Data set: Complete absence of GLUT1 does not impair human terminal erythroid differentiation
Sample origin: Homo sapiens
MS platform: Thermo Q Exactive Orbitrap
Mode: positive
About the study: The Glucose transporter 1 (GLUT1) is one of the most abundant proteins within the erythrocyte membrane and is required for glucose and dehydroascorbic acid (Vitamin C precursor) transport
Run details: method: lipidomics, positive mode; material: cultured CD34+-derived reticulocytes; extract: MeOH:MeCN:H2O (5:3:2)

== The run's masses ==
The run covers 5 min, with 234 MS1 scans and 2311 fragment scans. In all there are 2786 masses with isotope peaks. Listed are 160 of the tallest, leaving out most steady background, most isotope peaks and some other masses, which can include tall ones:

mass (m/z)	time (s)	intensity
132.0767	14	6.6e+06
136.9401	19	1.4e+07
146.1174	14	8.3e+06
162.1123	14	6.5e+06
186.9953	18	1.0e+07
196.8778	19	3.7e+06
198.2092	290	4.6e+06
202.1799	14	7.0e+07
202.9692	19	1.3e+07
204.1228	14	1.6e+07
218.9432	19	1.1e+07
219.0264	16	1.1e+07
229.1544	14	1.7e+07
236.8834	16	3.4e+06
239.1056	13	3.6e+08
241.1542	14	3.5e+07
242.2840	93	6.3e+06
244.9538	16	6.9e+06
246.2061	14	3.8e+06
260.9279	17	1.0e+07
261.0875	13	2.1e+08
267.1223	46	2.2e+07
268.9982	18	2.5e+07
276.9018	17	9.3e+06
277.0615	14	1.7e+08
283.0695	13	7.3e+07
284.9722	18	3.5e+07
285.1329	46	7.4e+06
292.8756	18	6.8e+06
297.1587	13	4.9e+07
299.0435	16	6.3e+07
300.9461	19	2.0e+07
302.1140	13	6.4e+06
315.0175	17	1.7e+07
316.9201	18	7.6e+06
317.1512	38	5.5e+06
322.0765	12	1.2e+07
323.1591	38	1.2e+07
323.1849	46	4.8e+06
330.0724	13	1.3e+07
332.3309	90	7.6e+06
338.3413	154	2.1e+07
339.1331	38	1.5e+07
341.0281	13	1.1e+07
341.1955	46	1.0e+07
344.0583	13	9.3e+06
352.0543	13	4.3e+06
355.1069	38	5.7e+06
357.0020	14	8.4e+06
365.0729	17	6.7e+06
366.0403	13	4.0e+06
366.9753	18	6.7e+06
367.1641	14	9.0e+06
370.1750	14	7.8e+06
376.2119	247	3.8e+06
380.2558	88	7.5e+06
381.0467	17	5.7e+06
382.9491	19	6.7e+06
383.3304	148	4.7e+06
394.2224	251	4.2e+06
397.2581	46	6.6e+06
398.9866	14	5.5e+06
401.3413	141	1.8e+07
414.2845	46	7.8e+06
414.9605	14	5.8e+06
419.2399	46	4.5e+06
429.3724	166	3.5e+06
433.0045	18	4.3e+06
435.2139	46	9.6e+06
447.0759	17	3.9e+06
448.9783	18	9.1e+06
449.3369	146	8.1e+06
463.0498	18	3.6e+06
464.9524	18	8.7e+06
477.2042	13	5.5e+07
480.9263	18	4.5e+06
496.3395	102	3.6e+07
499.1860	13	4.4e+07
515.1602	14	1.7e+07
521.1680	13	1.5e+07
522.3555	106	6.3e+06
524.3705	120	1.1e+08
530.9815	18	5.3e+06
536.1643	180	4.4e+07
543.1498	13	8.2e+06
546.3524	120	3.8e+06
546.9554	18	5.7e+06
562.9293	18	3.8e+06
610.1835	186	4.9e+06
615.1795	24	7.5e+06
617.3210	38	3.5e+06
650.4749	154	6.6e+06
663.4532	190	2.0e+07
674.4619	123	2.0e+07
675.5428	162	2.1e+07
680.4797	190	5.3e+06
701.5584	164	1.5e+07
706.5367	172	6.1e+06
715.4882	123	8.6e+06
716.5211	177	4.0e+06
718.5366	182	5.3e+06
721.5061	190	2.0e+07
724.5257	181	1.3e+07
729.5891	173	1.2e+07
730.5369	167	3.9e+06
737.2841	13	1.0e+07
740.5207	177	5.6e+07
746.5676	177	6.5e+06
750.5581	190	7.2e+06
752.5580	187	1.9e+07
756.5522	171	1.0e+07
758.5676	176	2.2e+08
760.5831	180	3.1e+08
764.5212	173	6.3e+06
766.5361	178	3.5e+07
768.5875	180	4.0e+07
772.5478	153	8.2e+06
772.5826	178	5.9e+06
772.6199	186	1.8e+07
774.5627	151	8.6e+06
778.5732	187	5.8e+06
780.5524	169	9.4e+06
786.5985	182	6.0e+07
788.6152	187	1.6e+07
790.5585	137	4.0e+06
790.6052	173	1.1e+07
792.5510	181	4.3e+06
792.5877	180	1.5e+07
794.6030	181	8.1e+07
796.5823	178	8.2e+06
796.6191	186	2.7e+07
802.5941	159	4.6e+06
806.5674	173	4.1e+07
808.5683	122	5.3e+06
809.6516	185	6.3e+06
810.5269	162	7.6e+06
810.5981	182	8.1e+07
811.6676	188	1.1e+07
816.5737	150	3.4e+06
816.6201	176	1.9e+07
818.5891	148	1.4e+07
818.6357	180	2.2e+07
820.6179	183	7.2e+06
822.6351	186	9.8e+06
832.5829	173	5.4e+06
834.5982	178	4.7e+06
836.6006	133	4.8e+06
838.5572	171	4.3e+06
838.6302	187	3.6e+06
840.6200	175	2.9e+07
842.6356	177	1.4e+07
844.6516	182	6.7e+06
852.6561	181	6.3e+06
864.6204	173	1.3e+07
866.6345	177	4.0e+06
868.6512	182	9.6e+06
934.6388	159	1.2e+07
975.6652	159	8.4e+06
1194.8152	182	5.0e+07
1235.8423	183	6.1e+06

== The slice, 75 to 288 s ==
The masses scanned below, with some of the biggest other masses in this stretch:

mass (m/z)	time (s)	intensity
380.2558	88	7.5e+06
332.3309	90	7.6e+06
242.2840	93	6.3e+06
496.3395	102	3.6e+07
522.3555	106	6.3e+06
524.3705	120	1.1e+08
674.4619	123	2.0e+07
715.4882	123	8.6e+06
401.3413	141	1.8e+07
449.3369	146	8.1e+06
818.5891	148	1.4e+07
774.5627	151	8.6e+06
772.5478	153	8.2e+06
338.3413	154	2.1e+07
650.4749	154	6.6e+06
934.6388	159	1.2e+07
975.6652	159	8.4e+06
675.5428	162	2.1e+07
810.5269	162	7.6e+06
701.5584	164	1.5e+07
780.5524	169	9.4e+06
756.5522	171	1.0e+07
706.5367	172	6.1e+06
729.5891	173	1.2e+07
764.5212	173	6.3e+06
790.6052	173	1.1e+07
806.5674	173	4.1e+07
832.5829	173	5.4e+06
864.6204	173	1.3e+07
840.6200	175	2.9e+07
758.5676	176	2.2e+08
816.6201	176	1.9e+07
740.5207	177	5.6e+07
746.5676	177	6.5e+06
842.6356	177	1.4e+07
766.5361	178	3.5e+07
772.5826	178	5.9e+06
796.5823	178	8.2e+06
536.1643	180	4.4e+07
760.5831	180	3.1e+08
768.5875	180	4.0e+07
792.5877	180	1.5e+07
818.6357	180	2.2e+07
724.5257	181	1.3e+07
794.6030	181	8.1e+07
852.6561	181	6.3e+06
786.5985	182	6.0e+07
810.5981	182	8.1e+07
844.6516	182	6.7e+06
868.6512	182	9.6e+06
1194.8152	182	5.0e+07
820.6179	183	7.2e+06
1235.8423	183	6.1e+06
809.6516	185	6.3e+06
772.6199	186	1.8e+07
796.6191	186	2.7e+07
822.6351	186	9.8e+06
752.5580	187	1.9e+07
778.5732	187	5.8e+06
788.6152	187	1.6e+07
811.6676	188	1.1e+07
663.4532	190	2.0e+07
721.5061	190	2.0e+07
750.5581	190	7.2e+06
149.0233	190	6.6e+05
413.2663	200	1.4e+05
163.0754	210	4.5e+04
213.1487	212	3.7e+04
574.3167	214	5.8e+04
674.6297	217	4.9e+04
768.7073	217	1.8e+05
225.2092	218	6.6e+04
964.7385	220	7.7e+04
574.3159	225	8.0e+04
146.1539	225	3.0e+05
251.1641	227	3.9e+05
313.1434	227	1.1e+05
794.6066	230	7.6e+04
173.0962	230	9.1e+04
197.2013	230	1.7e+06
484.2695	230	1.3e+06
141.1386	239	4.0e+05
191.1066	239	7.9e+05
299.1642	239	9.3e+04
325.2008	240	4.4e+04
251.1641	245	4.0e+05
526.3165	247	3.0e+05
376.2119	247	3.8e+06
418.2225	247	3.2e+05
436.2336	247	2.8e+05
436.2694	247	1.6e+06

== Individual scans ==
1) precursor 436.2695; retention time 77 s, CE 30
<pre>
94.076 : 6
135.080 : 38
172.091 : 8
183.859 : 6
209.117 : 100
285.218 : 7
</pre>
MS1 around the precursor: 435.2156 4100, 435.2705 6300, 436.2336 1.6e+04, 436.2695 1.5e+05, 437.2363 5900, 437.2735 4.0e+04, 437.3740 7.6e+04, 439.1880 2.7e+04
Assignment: Likely CC(C)OCC(O)COc1ccc(C(C)(C)c2ccc(OCC(O)CO)cc2)cc1 (C24H34O6, [M+NH4]+). (p = 0.73). Class: Benzene and substituted derivatives. This scan alone may not settle the call.
Ranked candidates for C24H34O6 [M+NH4]+: CC(C)OCC(O)COc1ccc(C(C)(C)c2ccc(OCC(O)CO)cc2)cc1: 73%; none of these: 27%

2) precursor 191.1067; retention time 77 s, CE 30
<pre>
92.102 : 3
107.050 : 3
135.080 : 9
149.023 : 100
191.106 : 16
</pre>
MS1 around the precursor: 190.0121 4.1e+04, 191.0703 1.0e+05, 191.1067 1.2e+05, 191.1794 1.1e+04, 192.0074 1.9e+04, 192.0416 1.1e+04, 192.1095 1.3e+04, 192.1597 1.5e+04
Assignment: Ion formula C12H15O2+; adduct and structure open. This ion alone may not settle the call. Some main peaks are unassigned, so the spectrum may be mixed. The spectrum may be mixed.

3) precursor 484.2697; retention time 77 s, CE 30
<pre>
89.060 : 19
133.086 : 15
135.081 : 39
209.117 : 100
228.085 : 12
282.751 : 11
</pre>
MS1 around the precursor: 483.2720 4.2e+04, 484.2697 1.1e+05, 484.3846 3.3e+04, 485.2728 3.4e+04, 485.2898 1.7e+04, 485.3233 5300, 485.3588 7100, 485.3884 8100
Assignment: Ion formula probably C28H38NO6+. This ion alone may not settle the call. (p = 0.84)

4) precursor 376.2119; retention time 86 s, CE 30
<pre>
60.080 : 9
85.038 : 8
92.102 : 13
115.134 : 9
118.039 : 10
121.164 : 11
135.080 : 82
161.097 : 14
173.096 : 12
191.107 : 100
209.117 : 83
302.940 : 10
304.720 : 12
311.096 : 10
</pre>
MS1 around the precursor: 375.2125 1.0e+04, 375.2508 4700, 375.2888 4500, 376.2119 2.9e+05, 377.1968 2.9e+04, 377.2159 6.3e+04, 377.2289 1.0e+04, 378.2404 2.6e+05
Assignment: Ion formula C21H30NO5+; adduct and structure open. This ion alone may not settle the call. (p = 0.97)

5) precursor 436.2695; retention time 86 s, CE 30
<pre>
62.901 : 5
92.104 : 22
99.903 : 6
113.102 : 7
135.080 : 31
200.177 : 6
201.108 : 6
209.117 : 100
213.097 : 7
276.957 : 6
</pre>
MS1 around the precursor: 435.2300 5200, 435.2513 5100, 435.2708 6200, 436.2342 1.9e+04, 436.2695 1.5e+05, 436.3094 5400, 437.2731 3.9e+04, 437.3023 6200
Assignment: Ion formula probably C24H38NO6+. This scan alone may not settle the call. (p = 0.82)

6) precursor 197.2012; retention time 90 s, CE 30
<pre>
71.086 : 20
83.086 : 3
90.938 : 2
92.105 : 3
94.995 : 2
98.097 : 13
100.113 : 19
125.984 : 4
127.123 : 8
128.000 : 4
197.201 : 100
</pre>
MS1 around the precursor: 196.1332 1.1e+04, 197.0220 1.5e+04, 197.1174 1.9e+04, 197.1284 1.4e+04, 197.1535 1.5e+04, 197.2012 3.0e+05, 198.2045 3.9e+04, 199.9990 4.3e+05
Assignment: Ion formula C12H25N2+; adduct and structure open. (p = 0.99)

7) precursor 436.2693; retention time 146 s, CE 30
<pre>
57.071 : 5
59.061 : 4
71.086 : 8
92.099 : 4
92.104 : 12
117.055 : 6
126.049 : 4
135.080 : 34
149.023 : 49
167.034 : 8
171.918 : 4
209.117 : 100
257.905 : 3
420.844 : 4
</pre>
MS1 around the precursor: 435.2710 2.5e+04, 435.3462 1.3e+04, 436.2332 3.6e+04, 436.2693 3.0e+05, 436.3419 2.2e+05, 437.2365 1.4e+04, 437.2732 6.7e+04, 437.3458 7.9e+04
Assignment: Tentatively CC(C)OCC(O)COc1ccc(C(C)(C)c2ccc(OCC(O)CO)cc2)cc1 or a related isomer (C24H34O6, [M+NH4]+). (p = 0.51). Class: Benzene and substituted derivatives.
Ranked candidates for C24H34O6 [M+NH4]+: CC(C)OCC(O)COc1ccc(C(C)(C)c2ccc(OCC(O)CO)cc2)cc1: 26%; none of these: 74%

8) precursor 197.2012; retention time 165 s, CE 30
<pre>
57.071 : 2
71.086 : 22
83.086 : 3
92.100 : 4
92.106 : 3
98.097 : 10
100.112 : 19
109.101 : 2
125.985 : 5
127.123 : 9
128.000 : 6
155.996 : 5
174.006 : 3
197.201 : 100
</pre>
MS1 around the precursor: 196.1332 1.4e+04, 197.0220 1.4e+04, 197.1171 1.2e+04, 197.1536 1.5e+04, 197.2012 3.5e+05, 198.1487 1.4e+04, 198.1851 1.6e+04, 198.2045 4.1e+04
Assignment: Ion formula C12H25N2+; adduct and structure open. (p = 0.99)

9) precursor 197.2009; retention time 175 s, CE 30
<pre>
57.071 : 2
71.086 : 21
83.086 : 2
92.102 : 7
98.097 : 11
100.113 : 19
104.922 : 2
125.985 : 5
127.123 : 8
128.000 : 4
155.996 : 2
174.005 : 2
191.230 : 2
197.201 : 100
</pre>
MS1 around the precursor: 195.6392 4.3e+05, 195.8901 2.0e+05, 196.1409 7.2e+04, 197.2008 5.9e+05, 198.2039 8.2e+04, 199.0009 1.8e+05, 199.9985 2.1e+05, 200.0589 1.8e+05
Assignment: Ion formula C12H25N2+; adduct and structure open. (p = 0.99)

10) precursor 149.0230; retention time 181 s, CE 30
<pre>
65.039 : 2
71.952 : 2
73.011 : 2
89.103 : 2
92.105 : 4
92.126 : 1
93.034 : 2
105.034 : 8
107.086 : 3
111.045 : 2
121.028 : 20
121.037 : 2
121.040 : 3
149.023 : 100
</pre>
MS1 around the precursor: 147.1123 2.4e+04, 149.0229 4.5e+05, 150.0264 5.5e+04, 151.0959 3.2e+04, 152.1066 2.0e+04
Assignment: Ion formula C8H5O3+; adduct and structure open. Possibly formed in the source. (p = 0.99)

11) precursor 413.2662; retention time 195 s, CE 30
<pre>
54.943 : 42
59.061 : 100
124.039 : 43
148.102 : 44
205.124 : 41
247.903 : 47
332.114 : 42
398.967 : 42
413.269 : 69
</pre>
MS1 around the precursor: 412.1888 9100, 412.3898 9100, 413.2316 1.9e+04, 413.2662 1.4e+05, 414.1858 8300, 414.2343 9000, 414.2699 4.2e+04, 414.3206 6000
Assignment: Ion formula probably C24H38NaO4+. This scan alone may not settle the call. Some main peaks are unassigned, so the spectrum may be mixed.

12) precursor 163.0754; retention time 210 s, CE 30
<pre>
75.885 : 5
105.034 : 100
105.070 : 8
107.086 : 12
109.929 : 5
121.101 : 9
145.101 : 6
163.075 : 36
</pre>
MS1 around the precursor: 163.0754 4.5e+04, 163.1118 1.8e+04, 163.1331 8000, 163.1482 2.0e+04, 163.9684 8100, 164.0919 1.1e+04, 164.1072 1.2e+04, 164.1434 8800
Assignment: Ion formula C10H11O2+; adduct and structure open. (p = 1.00).
Ranked candidates for C10H10O2 [M+H]+: Allyl benzoate, C=CCOC(=O)c1ccccc1: 38%; Benzoylacetone, CC(=O)CC(=O)c1ccccc1: 10%; cyclopropyl benzoate, O=C(OC1CC1)c1ccccc1: 6%; none of these: 46%

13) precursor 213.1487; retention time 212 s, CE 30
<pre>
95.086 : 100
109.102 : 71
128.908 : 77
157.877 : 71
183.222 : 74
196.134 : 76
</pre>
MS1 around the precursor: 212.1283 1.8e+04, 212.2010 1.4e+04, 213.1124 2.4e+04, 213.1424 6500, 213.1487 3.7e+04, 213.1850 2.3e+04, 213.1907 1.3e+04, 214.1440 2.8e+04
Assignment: Ion formula probably C12H21O3+. Some main peaks are unassigned, so the spectrum may be mixed. The spectrum may be mixed.

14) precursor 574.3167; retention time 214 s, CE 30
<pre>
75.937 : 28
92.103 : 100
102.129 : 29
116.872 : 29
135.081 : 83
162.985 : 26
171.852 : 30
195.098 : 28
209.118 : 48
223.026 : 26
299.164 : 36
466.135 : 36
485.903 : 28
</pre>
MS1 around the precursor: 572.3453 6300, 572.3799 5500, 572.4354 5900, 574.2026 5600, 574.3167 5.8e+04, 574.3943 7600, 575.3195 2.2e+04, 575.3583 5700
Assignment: Ion formula C35H44NO6+; adduct and structure open. This scan alone may not settle the call. Some main peaks are unassigned, so the spectrum may be mixed.

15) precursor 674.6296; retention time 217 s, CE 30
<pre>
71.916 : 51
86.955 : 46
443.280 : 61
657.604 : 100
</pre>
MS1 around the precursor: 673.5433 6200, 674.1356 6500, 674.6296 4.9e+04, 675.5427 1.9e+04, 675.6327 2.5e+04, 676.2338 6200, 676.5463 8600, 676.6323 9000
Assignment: Likely inorganic or metal-containing ion. (p = 0.65)

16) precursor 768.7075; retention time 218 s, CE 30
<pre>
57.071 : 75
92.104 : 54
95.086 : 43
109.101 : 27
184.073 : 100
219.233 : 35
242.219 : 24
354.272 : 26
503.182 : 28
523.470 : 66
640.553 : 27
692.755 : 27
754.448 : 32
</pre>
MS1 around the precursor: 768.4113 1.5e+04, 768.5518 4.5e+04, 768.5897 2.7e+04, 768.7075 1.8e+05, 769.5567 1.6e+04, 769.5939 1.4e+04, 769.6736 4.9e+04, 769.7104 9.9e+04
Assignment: Formula: undetermined. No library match.

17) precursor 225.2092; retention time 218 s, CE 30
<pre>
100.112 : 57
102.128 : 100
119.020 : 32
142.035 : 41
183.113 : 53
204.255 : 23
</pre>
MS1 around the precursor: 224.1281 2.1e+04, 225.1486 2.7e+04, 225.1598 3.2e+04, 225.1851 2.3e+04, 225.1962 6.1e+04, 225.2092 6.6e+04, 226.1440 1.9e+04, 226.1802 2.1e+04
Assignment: Formula: undetermined. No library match. The spectrum may be mixed.

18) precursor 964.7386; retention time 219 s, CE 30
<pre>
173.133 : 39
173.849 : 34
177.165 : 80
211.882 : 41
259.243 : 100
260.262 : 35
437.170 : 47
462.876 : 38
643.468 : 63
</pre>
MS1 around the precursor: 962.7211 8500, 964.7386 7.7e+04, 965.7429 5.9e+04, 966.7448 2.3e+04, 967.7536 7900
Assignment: Ion formula probably C63H98NO6+.

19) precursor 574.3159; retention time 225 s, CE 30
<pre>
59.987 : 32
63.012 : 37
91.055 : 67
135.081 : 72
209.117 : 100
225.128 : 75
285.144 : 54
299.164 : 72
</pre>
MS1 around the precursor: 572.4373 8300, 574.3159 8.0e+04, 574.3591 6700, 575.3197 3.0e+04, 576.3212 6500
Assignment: Ion formula C35H44NO6+; adduct and structure open. (p = 0.90) Class: Benzene and substituted derivatives.

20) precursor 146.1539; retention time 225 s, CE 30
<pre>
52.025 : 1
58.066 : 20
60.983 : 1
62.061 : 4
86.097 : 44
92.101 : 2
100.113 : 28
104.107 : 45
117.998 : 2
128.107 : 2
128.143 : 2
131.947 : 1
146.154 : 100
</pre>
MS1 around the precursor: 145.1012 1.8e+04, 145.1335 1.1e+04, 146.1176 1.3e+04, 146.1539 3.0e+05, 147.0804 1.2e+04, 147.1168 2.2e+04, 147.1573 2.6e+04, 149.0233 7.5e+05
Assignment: Ion C8H20NO+, likely [M+H]+ of C8H19NO; structure open. (p = 0.90). Class: Organonitrogen compounds.
Ranked candidates for C8H19NO [M+H]+: N-ethyl-N-propylpropan-1-amine oxide, CCC[N+]([O-])(CC)CCC: 31%; CCCC[N+](C)([O-])CCC (in silico): 6%; none of these: 63%

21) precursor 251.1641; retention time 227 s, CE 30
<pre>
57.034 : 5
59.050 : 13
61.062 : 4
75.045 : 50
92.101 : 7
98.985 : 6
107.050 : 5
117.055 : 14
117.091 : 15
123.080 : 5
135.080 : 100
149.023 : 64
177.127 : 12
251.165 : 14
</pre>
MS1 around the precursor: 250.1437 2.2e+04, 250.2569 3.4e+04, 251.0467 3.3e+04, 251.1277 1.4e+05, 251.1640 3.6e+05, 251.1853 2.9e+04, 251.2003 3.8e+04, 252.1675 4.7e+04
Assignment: Ion formula C15H23O3+; adduct and structure open. Possibly formed in the source. (p = 0.99)

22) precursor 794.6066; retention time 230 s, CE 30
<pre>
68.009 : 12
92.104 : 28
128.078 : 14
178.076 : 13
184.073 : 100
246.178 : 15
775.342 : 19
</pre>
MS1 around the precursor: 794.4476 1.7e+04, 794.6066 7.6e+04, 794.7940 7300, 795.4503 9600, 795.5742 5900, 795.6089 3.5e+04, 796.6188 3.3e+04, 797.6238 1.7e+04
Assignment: ether phosphatidylcholine; PC O-38:5; C46H84NO7P; [M+H]+.

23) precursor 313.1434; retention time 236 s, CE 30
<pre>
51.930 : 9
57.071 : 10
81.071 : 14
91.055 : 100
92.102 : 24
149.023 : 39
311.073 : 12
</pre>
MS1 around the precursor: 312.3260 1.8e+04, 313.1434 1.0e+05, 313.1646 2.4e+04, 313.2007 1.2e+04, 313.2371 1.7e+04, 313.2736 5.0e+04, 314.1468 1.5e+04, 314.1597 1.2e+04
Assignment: [M+H]+ of C19H20O4: Benzyl butyl phthalate, CCCCOC(=O)c1ccccc1C(=O)OCc1ccccc1, or an isomer much like it. (p = 0.91) Class: Benzene and substituted derivatives.

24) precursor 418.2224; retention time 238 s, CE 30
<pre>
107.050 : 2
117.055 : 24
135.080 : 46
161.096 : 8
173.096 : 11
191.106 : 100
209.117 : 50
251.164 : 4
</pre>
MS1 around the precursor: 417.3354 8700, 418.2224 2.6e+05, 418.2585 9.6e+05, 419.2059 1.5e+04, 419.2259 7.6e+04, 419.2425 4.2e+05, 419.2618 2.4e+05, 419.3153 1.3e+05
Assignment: Ion C23H32NO6+, likely [M+NH4]+ of C23H28O6; structure open. (p = 0.99). Class: Benzene and substituted derivatives.
Ranked candidates for C23H28O6 [M+NH4]+: CC(=O)OCC(O)COc1ccc(C(C)(C)c2ccc(OCC3CO3)cc2)cc1: 48%; CC(=O)OC(CO)COc1ccc(C(C)(C)c2ccc(OCC3CO3)cc2)cc1 (in silico): 5%; none of these: 47%

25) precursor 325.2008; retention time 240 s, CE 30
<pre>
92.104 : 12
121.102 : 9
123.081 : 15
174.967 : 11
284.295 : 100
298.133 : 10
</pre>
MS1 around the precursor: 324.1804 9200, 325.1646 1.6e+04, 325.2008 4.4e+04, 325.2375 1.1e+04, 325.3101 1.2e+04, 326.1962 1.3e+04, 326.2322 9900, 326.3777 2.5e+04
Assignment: Formula: undetermined. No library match. The spectrum may be mixed.

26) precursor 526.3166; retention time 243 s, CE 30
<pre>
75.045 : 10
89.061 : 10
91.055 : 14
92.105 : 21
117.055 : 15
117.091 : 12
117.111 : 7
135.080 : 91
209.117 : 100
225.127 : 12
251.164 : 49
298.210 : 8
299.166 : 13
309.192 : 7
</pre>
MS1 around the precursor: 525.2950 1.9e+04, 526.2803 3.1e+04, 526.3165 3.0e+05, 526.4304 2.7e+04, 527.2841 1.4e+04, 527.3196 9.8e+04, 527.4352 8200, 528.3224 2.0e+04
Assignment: Ion C31H44NO6+, likely [M+NH4]+ of C31H40O6; structure open. (p = 0.93). Class: Benzene and substituted derivatives.
Ranked candidates for C31H40O6 [M+NH4]+: CC(C)OCC(O)COc1ccc(C(C)(C)c2ccc(OCC(O)COCc3ccccc3)cc2)cc1 (in silico): 21%; none of these: 79%

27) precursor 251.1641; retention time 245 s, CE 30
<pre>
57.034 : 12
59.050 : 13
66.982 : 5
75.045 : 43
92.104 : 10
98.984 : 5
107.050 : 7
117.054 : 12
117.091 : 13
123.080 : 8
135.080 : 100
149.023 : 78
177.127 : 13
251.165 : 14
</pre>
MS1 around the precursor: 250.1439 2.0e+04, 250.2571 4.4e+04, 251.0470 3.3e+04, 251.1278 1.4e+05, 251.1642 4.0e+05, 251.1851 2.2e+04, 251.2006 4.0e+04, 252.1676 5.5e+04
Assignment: Ion formula C15H23O3+; adduct and structure open. Possibly formed in the source. (p = 0.99)

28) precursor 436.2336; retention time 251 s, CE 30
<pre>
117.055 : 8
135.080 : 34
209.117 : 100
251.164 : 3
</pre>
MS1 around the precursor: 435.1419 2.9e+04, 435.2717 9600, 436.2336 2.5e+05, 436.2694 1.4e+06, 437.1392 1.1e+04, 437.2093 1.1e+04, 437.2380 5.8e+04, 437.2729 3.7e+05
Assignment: Ion C23H34NO7+, likely [M+NH4]+ of C23H30O7; structure open. (p = 0.96). Class: Benzene and substituted derivatives.
Ranked candidates for C23H30O7 [M+NH4]+: CC(=O)OCC(O)COc1ccc(C(C)(C)c2ccc(OCC(O)CO)cc2)cc1 (in silico): 20%; CC(=O)OC(CO)COc1ccc(C(C)(C)c2ccc(OCC(O)CO)cc2)cc1 (in silico): 4%; none of these: 76%

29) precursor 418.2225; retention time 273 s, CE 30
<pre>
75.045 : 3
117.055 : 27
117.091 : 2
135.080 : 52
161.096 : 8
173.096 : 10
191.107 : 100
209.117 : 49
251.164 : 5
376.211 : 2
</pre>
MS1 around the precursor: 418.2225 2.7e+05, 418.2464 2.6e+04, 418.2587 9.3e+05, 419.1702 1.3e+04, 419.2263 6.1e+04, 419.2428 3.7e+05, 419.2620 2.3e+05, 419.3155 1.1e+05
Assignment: Ion C23H32NO6+, likely [M+NH4]+ of C23H28O6; structure open. (p = 0.99). Class: Benzene and substituted derivatives.
Ranked candidates for C23H28O6 [M+NH4]+: CC(=O)OCC(O)COc1ccc(C(C)(C)c2ccc(OCC3CO3)cc2)cc1: 48%; CC(=O)OC(CO)COc1ccc(C(C)(C)c2ccc(OCC3CO3)cc2)cc1 (in silico): 5%; none of these: 47%

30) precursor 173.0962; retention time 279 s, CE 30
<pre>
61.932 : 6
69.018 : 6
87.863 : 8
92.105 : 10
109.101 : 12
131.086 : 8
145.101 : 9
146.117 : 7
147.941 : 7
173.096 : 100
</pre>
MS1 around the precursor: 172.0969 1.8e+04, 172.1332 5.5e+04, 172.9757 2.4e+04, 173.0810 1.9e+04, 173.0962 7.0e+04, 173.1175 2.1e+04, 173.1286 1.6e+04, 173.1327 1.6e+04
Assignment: Losses from the precursor: CO to 145.101, C2H2O to 131.086. Ion formula probably C12H13O+. Possibly formed in the source. The spectrum may be mixed.

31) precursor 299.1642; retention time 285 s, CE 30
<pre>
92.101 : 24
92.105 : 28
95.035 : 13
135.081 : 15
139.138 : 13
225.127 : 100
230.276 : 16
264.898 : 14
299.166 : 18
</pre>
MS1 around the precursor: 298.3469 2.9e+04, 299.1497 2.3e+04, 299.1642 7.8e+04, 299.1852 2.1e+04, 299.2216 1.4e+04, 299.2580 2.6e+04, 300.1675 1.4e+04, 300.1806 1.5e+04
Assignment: Ion formula C19H23O3+; adduct and structure open. This scan alone may not settle the call. (p = 0.93) The spectrum may be mixed.

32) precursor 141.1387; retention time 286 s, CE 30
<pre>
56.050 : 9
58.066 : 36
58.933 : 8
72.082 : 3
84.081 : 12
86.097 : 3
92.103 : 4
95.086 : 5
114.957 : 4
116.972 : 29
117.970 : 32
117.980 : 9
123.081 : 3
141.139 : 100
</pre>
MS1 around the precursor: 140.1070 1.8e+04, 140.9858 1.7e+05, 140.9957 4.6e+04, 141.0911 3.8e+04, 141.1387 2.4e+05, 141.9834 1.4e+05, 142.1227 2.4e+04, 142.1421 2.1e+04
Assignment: Ion formula probably C8H17N2+. The spectrum may be mixed.

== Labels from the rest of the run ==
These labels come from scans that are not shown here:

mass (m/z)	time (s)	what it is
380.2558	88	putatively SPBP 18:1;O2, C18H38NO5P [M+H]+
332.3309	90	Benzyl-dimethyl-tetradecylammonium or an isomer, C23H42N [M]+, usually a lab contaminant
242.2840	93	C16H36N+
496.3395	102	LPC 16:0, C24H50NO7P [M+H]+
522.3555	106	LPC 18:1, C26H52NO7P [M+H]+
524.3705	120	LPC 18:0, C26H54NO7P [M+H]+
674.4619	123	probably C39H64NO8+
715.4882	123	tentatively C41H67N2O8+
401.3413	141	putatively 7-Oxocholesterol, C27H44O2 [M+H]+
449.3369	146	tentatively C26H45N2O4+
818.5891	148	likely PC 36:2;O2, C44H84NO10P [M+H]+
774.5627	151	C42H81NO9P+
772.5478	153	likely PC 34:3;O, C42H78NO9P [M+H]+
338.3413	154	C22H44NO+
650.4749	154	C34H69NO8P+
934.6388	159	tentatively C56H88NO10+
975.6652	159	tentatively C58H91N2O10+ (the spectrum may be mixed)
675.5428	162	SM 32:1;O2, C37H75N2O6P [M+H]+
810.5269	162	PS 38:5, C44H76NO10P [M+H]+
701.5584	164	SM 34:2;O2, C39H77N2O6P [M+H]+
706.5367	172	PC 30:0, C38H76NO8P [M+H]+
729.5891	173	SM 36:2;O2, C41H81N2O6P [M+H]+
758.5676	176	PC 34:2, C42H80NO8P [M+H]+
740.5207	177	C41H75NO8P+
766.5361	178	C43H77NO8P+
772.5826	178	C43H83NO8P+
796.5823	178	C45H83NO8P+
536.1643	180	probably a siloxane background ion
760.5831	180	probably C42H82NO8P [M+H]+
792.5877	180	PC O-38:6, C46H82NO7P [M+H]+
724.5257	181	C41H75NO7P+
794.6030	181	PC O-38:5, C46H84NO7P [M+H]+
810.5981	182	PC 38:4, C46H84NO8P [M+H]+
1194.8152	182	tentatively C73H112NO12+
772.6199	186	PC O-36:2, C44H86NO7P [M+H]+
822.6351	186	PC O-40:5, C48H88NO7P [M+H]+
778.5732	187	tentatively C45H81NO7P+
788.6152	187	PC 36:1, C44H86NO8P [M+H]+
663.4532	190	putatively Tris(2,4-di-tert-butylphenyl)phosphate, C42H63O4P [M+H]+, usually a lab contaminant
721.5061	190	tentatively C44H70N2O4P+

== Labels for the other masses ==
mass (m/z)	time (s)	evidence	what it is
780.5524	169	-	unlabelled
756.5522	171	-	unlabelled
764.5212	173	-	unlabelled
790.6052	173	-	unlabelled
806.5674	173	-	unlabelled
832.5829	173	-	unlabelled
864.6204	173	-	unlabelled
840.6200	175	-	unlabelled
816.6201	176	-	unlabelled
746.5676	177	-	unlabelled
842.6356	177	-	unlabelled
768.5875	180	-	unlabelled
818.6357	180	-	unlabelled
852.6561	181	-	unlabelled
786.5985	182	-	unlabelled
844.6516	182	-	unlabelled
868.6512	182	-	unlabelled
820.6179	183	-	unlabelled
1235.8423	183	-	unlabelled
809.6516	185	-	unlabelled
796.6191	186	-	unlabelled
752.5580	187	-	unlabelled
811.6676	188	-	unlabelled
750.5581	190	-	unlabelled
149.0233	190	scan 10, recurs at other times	C8H5O3+ (perhaps background, or a peak's tail)
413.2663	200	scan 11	tentatively C24H38NaO4+ (the spectrum may be mixed)
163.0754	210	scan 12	C10H11O2+
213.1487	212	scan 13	tentatively C12H21O3+ (the spectrum may be mixed)
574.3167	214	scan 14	probably C35H44NO6+ (the spectrum may be mixed)
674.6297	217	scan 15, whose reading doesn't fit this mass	unlabelled
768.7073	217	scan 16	unlabelled
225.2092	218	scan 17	unlabelled
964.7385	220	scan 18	tentatively C63H98NO6+
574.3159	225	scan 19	C35H44NO6+
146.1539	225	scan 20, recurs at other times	probably C8H19NO [M+H]+ (perhaps background, or a peak's tail)
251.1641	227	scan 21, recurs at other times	C15H23O3+ (perhaps background, or a peak's tail)
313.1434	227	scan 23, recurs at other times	Benzyl butyl phthalate or an isomer, C19H20O4 [M+H]+, usually a lab contaminant (perhaps background, or a peak's tail)
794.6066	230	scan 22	PC O-38:5, C46H84NO7P [M+H]+
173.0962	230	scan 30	tentatively C12H13O+ (the spectrum may be mixed)
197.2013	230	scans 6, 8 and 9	C12H25N2+
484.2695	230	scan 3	tentatively C28H38NO6+
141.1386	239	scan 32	tentatively C8H17N2+ (the spectrum may be mixed)
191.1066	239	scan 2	probably C12H15O2+ (the spectrum may be mixed)
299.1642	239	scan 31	probably C19H23O3+ (the spectrum may be mixed)
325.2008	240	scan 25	unlabelled
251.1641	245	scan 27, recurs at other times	C15H23O3+ (perhaps background, or a peak's tail)
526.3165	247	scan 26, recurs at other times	probably C31H40O6 [M+NH4]+ (perhaps background, or a peak's tail)
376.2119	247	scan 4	probably C21H30NO5+
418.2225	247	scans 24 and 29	probably C23H28O6 [M+NH4]+
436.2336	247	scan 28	probably C23H30O7 [M+NH4]+
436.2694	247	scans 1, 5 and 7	likely CC(C)OCC(O)COc1ccc(C(C)(C)c2ccc(OCC(O)CO)cc2)cc1, C24H34O6 [M+NH4]+, usually a lab contaminant